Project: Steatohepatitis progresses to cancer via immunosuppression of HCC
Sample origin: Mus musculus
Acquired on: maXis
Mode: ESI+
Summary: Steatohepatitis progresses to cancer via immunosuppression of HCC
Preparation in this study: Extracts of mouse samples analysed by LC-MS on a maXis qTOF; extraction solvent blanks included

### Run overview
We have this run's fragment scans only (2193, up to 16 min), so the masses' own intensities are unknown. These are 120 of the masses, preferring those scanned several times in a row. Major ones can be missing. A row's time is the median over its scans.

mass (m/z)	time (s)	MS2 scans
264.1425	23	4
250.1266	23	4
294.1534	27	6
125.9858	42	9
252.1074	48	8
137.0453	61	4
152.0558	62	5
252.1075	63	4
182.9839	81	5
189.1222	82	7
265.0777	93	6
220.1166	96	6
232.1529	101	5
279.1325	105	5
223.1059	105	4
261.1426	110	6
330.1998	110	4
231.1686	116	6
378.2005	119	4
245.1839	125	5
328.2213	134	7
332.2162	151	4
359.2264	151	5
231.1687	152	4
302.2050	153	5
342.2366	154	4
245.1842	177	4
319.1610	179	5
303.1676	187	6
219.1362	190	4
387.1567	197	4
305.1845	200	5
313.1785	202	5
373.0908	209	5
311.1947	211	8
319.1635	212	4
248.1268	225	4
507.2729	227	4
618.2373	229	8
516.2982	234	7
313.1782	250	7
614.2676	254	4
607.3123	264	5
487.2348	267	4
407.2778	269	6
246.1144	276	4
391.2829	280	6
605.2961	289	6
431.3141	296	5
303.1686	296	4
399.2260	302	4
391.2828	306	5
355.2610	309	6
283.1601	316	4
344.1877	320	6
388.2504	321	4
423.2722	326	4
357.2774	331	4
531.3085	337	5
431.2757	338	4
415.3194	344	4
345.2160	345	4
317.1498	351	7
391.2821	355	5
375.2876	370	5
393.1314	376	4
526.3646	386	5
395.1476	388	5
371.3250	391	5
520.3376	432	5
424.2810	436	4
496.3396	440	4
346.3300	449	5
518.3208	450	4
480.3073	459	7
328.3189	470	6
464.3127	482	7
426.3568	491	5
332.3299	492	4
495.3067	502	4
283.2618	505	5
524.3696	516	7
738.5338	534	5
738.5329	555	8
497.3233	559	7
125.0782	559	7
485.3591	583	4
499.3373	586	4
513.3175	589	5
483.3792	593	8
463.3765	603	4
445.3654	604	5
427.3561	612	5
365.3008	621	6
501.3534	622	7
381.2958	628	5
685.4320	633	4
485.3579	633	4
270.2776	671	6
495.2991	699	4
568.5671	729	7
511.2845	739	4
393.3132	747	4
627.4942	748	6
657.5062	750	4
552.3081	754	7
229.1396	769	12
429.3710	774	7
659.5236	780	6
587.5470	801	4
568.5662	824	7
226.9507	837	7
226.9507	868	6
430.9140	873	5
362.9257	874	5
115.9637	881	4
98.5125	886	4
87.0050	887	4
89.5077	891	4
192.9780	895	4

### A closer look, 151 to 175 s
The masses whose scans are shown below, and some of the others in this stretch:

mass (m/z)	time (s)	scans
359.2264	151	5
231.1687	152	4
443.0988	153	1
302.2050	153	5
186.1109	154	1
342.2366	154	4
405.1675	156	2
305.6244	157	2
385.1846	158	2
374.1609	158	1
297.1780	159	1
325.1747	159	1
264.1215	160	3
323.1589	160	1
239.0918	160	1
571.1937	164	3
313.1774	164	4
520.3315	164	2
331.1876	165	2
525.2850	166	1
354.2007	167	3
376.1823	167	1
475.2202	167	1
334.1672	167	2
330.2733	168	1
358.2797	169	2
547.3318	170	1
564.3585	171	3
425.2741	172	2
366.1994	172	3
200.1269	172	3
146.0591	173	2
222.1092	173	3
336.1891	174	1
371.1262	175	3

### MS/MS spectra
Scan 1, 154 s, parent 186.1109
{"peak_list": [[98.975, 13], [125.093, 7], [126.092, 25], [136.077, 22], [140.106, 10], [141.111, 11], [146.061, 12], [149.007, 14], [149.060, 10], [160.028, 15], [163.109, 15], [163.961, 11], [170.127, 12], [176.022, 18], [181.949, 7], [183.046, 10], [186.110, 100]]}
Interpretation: Ion formula probably C9H16NO3+. A better scan would help confirm this.

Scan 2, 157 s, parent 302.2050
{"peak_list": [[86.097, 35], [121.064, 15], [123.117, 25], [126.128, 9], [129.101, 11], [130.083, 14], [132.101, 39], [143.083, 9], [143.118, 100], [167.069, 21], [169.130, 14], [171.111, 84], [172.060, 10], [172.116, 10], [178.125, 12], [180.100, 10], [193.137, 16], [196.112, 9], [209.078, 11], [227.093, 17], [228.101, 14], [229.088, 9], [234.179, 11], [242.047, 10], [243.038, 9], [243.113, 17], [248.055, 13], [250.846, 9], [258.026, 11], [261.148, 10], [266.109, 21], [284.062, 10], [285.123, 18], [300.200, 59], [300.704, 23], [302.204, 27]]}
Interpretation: Ion C14H28N3O4+, likely [M+H]+ of C14H27N3O4; structure open. A better scan would help confirm this. Estimated probability 0.92.
Fragment ions: 86.097 C5H12N+; 121.064 C8H9O+; 123.117 C9H15+; 126.128 C8H16N+; 129.101 C6H13N2O+; 132.101 C6H14NO2+; 143.118 C7H15N2O+; 171.111 C8H15N2O2+; 172.060 C7H10NO4+; 234.179 C10H24N3O3+ loss of C4H4O; 302.204 C14H28N3O4+ precursor
Structure candidates for C14H27N3O4 [M+H]+, most likely first: Gly-Leu-Ile, CCC(C)C(NC(=O)C(CC(C)C)NC(=O)CN)C(=O)O (6%); Gly-Leu-Leu, CC(C)CC(NC(=O)C(CC(C)C)NC(=O)CN)C(=O)O (5%); CC(C)CC(N)C(=O)NCC(=O)NC(CC(C)C)C(=O)O (4%); Gly-Ile-Leu, CCC(C)C(NC(=O)CN)C(=O)NC(CC(C)C)C(=O)O (4%); Gly-Ile-Ile, CCC(C)C(NC(=O)C(NC(=O)CN)C(C)CC)C(=O)O (4%); not listed (77%)

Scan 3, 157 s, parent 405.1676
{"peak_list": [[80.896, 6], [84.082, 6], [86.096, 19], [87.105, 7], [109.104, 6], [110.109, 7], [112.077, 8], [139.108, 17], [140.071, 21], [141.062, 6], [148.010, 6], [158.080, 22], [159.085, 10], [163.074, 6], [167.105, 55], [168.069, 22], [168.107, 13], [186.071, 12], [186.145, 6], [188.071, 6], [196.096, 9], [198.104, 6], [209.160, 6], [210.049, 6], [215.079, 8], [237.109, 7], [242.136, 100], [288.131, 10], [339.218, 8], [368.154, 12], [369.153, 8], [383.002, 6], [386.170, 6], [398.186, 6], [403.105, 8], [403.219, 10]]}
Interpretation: Low-mass fragments fit 140.071 C7H10NO2+, 86.096 C5H12N+. Often a marker: 86.096 (leucine or isoleucine immonium); isomers are possible. Formula: undetermined. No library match.

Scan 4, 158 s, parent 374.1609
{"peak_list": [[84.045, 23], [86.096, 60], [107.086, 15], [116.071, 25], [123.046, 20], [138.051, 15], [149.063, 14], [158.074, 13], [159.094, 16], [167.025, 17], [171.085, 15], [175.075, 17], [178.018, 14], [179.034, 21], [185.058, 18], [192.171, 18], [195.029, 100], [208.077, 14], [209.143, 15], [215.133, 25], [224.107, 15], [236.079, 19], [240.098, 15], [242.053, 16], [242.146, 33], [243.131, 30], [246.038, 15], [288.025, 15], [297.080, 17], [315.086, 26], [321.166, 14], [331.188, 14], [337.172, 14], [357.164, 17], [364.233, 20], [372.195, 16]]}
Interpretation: Losses from the precursor: C3H9N to 315.086. Low-mass fragments fit 171.085 C6H11N4O2+, 116.071 C5H10NO2+, 107.086 C8H11+, 86.096 C5H12N+, 84.045 C4H6NO+. Often a marker: 86.096 (leucine or isoleucine immonium), 84.045 (glutamate or glutamine fragment); isomers are possible. Formula: undetermined. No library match.

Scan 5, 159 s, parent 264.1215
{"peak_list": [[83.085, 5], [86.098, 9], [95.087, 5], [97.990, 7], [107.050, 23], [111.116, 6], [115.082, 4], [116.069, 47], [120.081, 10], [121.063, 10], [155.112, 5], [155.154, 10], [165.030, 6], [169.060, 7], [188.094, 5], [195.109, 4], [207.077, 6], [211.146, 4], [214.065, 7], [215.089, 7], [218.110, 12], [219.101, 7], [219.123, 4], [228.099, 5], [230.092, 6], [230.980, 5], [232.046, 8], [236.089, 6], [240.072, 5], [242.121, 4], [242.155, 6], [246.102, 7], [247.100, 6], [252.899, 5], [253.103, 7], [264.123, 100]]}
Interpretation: Ion C14H18NO4+, likely [M+H]+ of C14H17NO4; structure open.

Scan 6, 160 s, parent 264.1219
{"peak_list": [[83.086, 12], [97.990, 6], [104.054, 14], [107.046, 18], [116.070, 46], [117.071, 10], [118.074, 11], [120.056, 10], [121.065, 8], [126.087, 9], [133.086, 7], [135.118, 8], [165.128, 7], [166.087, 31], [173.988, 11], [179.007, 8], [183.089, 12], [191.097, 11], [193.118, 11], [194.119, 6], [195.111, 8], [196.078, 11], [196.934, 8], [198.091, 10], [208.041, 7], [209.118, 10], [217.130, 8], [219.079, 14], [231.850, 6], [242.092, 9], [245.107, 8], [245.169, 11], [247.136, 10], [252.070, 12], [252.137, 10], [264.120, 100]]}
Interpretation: Ion C14H18NO4+, likely [M+H]+ of C14H17NO4; structure open.

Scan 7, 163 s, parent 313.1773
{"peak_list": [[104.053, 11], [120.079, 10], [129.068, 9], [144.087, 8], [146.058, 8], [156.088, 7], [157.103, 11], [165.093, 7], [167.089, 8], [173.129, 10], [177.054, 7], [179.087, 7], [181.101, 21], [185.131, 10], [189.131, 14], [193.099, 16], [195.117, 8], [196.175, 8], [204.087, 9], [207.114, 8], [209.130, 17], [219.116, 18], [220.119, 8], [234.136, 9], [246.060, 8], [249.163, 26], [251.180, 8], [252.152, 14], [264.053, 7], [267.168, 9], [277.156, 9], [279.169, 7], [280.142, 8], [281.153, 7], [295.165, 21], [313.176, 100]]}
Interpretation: Losses from the precursor: H2O to 295.165, 2 H2O to 277.156. Formula: undetermined. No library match.

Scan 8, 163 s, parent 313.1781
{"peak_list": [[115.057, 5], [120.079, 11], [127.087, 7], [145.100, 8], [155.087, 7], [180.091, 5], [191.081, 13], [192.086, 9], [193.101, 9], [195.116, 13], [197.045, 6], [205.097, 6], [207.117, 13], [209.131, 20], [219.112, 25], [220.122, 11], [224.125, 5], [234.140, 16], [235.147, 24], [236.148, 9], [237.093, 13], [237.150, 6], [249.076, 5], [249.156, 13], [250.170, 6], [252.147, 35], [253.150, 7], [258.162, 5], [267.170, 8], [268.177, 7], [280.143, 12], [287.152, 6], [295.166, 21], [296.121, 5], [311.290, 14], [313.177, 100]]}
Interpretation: Ion C20H25O3+, likely [M+H]+ of C20H24O3; structure open.

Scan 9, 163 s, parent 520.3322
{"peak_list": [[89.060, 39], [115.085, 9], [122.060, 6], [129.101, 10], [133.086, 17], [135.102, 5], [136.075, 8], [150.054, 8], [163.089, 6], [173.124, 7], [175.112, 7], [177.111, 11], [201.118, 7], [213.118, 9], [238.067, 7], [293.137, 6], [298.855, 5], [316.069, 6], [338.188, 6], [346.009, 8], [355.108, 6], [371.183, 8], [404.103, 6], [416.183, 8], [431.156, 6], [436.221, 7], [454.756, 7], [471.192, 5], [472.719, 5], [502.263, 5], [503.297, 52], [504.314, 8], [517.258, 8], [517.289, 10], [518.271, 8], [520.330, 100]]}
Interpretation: Ion formula probably C22H50NO12+. A better scan would help confirm this.

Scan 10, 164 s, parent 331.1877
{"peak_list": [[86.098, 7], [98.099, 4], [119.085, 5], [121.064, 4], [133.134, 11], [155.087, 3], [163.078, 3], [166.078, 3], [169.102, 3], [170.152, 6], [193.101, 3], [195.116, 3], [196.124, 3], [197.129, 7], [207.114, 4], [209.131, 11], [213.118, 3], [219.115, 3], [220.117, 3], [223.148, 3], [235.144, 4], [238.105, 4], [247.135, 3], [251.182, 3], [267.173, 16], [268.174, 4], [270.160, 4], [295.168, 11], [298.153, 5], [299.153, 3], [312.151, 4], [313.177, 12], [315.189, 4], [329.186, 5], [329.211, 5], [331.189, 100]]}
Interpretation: Losses from the precursor: H2O to 313.177, CH2O2 + H2O to 267.173. Low-mass fragments fit 133.134 C6H17N2O+, 119.085 C9H11+. Formula: undetermined. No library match.

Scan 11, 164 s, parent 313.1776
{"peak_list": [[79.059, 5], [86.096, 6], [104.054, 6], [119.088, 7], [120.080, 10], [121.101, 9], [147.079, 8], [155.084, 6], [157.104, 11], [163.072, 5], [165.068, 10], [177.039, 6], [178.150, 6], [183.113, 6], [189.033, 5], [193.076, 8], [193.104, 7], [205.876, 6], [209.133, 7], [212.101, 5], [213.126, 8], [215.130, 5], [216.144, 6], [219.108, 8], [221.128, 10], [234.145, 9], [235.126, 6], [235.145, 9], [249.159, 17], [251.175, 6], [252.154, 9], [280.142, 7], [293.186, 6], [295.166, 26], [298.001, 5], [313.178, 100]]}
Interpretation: Losses from the precursor: H2O to 295.166. Low-mass fragments fit 121.101 C9H13+, 120.080 C8H10N+, 86.096 C5H12N+. Often a marker: 120.080 (phenylalanine immonium), 86.096 (leucine or isoleucine immonium); isomers are possible. Formula: undetermined. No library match.

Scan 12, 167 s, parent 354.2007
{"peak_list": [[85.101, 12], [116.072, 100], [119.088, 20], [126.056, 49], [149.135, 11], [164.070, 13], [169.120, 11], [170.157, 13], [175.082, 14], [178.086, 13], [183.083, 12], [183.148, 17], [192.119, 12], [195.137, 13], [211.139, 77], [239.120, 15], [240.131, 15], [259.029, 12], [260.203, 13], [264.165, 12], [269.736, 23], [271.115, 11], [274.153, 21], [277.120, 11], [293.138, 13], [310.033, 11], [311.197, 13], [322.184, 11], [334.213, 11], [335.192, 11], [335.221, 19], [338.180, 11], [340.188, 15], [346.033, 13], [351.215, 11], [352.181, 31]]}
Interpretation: Ion formula probably C17H28N3O5+. A better scan would help confirm this.

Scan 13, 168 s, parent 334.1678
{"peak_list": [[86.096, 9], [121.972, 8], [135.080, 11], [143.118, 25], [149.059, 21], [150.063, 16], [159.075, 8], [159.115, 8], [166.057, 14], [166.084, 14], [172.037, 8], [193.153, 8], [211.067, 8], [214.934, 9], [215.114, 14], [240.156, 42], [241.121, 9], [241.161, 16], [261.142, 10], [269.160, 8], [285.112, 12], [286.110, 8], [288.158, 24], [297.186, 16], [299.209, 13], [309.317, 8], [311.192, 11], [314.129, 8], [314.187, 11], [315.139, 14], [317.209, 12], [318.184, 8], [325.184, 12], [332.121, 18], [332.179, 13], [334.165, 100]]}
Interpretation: The ion is C15H28NO5S+. A better scan would help confirm this.

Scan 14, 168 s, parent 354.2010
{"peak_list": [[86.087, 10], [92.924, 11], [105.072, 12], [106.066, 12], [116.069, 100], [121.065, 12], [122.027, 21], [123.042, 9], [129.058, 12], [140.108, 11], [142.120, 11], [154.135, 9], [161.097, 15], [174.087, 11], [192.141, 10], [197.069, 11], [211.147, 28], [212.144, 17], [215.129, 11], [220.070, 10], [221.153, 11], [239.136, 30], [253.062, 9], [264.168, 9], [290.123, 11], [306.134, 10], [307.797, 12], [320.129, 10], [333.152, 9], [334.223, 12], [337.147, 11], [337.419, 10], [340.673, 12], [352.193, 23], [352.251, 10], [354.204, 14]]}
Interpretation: Ion formula probably C17H28N3O5+. A better scan would help confirm this. Estimated probability 0.81.
Fragment ions: 106.066 C7H8N+; 116.069 C5H10NO2+; 121.065 C8H9O+; 140.108 C8H14NO+; 161.097 C11H13O+; 174.087 C6H12N3O3+; 211.147 C16H19+; 212.144 C15H18N+; 221.153 C14H21O2+; 239.136 C12H19N2O3+; 264.168 C14H22N3O2+ loss of C3H6O3; 354.204 C17H28N3O5+ precursor

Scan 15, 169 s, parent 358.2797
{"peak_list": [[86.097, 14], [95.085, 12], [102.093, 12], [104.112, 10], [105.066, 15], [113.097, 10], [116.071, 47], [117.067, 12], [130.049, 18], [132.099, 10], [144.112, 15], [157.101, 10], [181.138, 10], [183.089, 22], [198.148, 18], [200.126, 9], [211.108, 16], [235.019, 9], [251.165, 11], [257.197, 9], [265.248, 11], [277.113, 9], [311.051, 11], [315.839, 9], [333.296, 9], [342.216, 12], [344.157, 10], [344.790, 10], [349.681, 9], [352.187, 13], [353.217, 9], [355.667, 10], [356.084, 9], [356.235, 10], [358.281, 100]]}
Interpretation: Low-mass fragments fit 157.101 C12H13+, 144.112 C6H14N3O+, 116.071 C5H10NO2+, 95.085 C7H11+, 86.097 C5H12N+. Often a marker: 86.097 (leucine or isoleucine immonium); isomers are possible. Formula: undetermined. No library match.

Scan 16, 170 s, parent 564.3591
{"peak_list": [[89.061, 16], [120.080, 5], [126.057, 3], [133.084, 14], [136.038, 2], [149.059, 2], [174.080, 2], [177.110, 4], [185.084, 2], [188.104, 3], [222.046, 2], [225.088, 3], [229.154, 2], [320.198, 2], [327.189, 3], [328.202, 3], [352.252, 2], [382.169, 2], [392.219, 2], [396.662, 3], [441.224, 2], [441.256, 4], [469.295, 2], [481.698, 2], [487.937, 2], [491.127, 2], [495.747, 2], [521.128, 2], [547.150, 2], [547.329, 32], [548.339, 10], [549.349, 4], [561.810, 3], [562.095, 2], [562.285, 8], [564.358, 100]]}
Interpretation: Likely dodecaethylene glycol, OCCOCCOCCOCCOCCOCCOCCOCCOCCOCCOCCOCCO (C24H50O13, [M+NH4]+). Estimated probability 0.83.
Fragment ions: 89.061 C4H9O2+; 149.059 C9H9O2+; 177.110 C8H17O4+; 469.295 C22H45O10+; 547.329 C24H51O13+ loss of NH3; 564.358 C24H54NO13+ precursor
Structure candidates for C24H50O13 [M+NH4]+, most likely first: dodecaethylene glycol, OCCOCCOCCOCCOCCOCCOCCOCCOCCOCCOCCOCCO (83%); not listed (17%)

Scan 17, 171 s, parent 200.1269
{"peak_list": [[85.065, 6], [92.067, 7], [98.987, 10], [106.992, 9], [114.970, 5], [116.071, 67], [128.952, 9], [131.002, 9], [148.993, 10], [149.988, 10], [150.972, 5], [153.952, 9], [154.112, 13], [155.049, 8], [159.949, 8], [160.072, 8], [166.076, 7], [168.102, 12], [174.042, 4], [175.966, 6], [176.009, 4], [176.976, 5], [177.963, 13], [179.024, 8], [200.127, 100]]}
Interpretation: Ion C10H18NO3+, likely [M+H]+ of C10H17NO3; structure open.

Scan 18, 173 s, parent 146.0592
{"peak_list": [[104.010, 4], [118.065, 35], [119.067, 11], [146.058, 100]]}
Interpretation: The ion is C9H8NO+. Estimated probability 1.00.
Fragment ions: 118.065 C8H8N+ loss of CO; 146.058 C9H8NO+ precursor

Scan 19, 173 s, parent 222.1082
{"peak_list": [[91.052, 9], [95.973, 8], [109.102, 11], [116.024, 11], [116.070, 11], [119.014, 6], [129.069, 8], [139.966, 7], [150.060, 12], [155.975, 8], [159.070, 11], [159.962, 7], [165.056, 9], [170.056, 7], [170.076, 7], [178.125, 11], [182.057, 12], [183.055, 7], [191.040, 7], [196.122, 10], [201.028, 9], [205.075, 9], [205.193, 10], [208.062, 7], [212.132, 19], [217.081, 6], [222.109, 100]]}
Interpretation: Elutes with scan 17, and the two masses fit one molecule, C10H17NO3, as [M+H]+ there and [M+Na]+ here. So this ion is probably C10H17NNaO3+.

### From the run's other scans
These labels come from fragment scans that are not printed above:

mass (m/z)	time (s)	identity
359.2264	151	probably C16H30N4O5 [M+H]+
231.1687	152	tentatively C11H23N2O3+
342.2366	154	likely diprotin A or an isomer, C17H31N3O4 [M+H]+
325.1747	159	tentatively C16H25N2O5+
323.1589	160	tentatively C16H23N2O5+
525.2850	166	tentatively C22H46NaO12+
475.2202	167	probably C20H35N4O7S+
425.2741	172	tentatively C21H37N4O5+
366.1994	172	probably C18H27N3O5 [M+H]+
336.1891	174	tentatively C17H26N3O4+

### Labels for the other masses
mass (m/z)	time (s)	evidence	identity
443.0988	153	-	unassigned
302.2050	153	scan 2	probably C14H27N3O4 [M+H]+
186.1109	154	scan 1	tentatively C9H16NO3+
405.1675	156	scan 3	unassigned
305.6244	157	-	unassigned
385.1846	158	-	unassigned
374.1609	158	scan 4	unassigned
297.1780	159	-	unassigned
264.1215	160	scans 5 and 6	probably C14H17NO4 [M+H]+
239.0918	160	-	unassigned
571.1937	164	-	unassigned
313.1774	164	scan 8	probably C20H24O3 [M+H]+
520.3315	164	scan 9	tentatively C22H50NO12+
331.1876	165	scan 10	unassigned
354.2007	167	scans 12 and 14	tentatively C17H28N3O5+
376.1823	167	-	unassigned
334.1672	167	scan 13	probably C15H28NO5S+
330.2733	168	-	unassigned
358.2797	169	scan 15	unassigned
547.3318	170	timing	probably [M+H]+ of the molecule that gives 564.3585 (likely dodecaethylene glycol), usually a lab contaminant
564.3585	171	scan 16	likely dodecaethylene glycol, C24H50O13 [M+NH4]+, usually a lab contaminant
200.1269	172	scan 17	probably C10H17NO3 [M+H]+
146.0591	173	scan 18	C9H8NO+
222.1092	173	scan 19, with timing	probably [M+Na]+ of the molecule that gives 200.1269 (C10H17NO3)
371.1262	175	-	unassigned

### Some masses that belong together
- At 171 s, 2 masses probably come from one molecule, likely dodecaethylene glycol (C24H50O13), usually a lab contaminant: 564.3585 [M+NH4]+ and 547.3318 [M+H]+.
- At 172 s, 2 masses probably come from one molecule, C10H17NO3: 200.1269 [M+H]+ and 222.1092 [M+Na]+.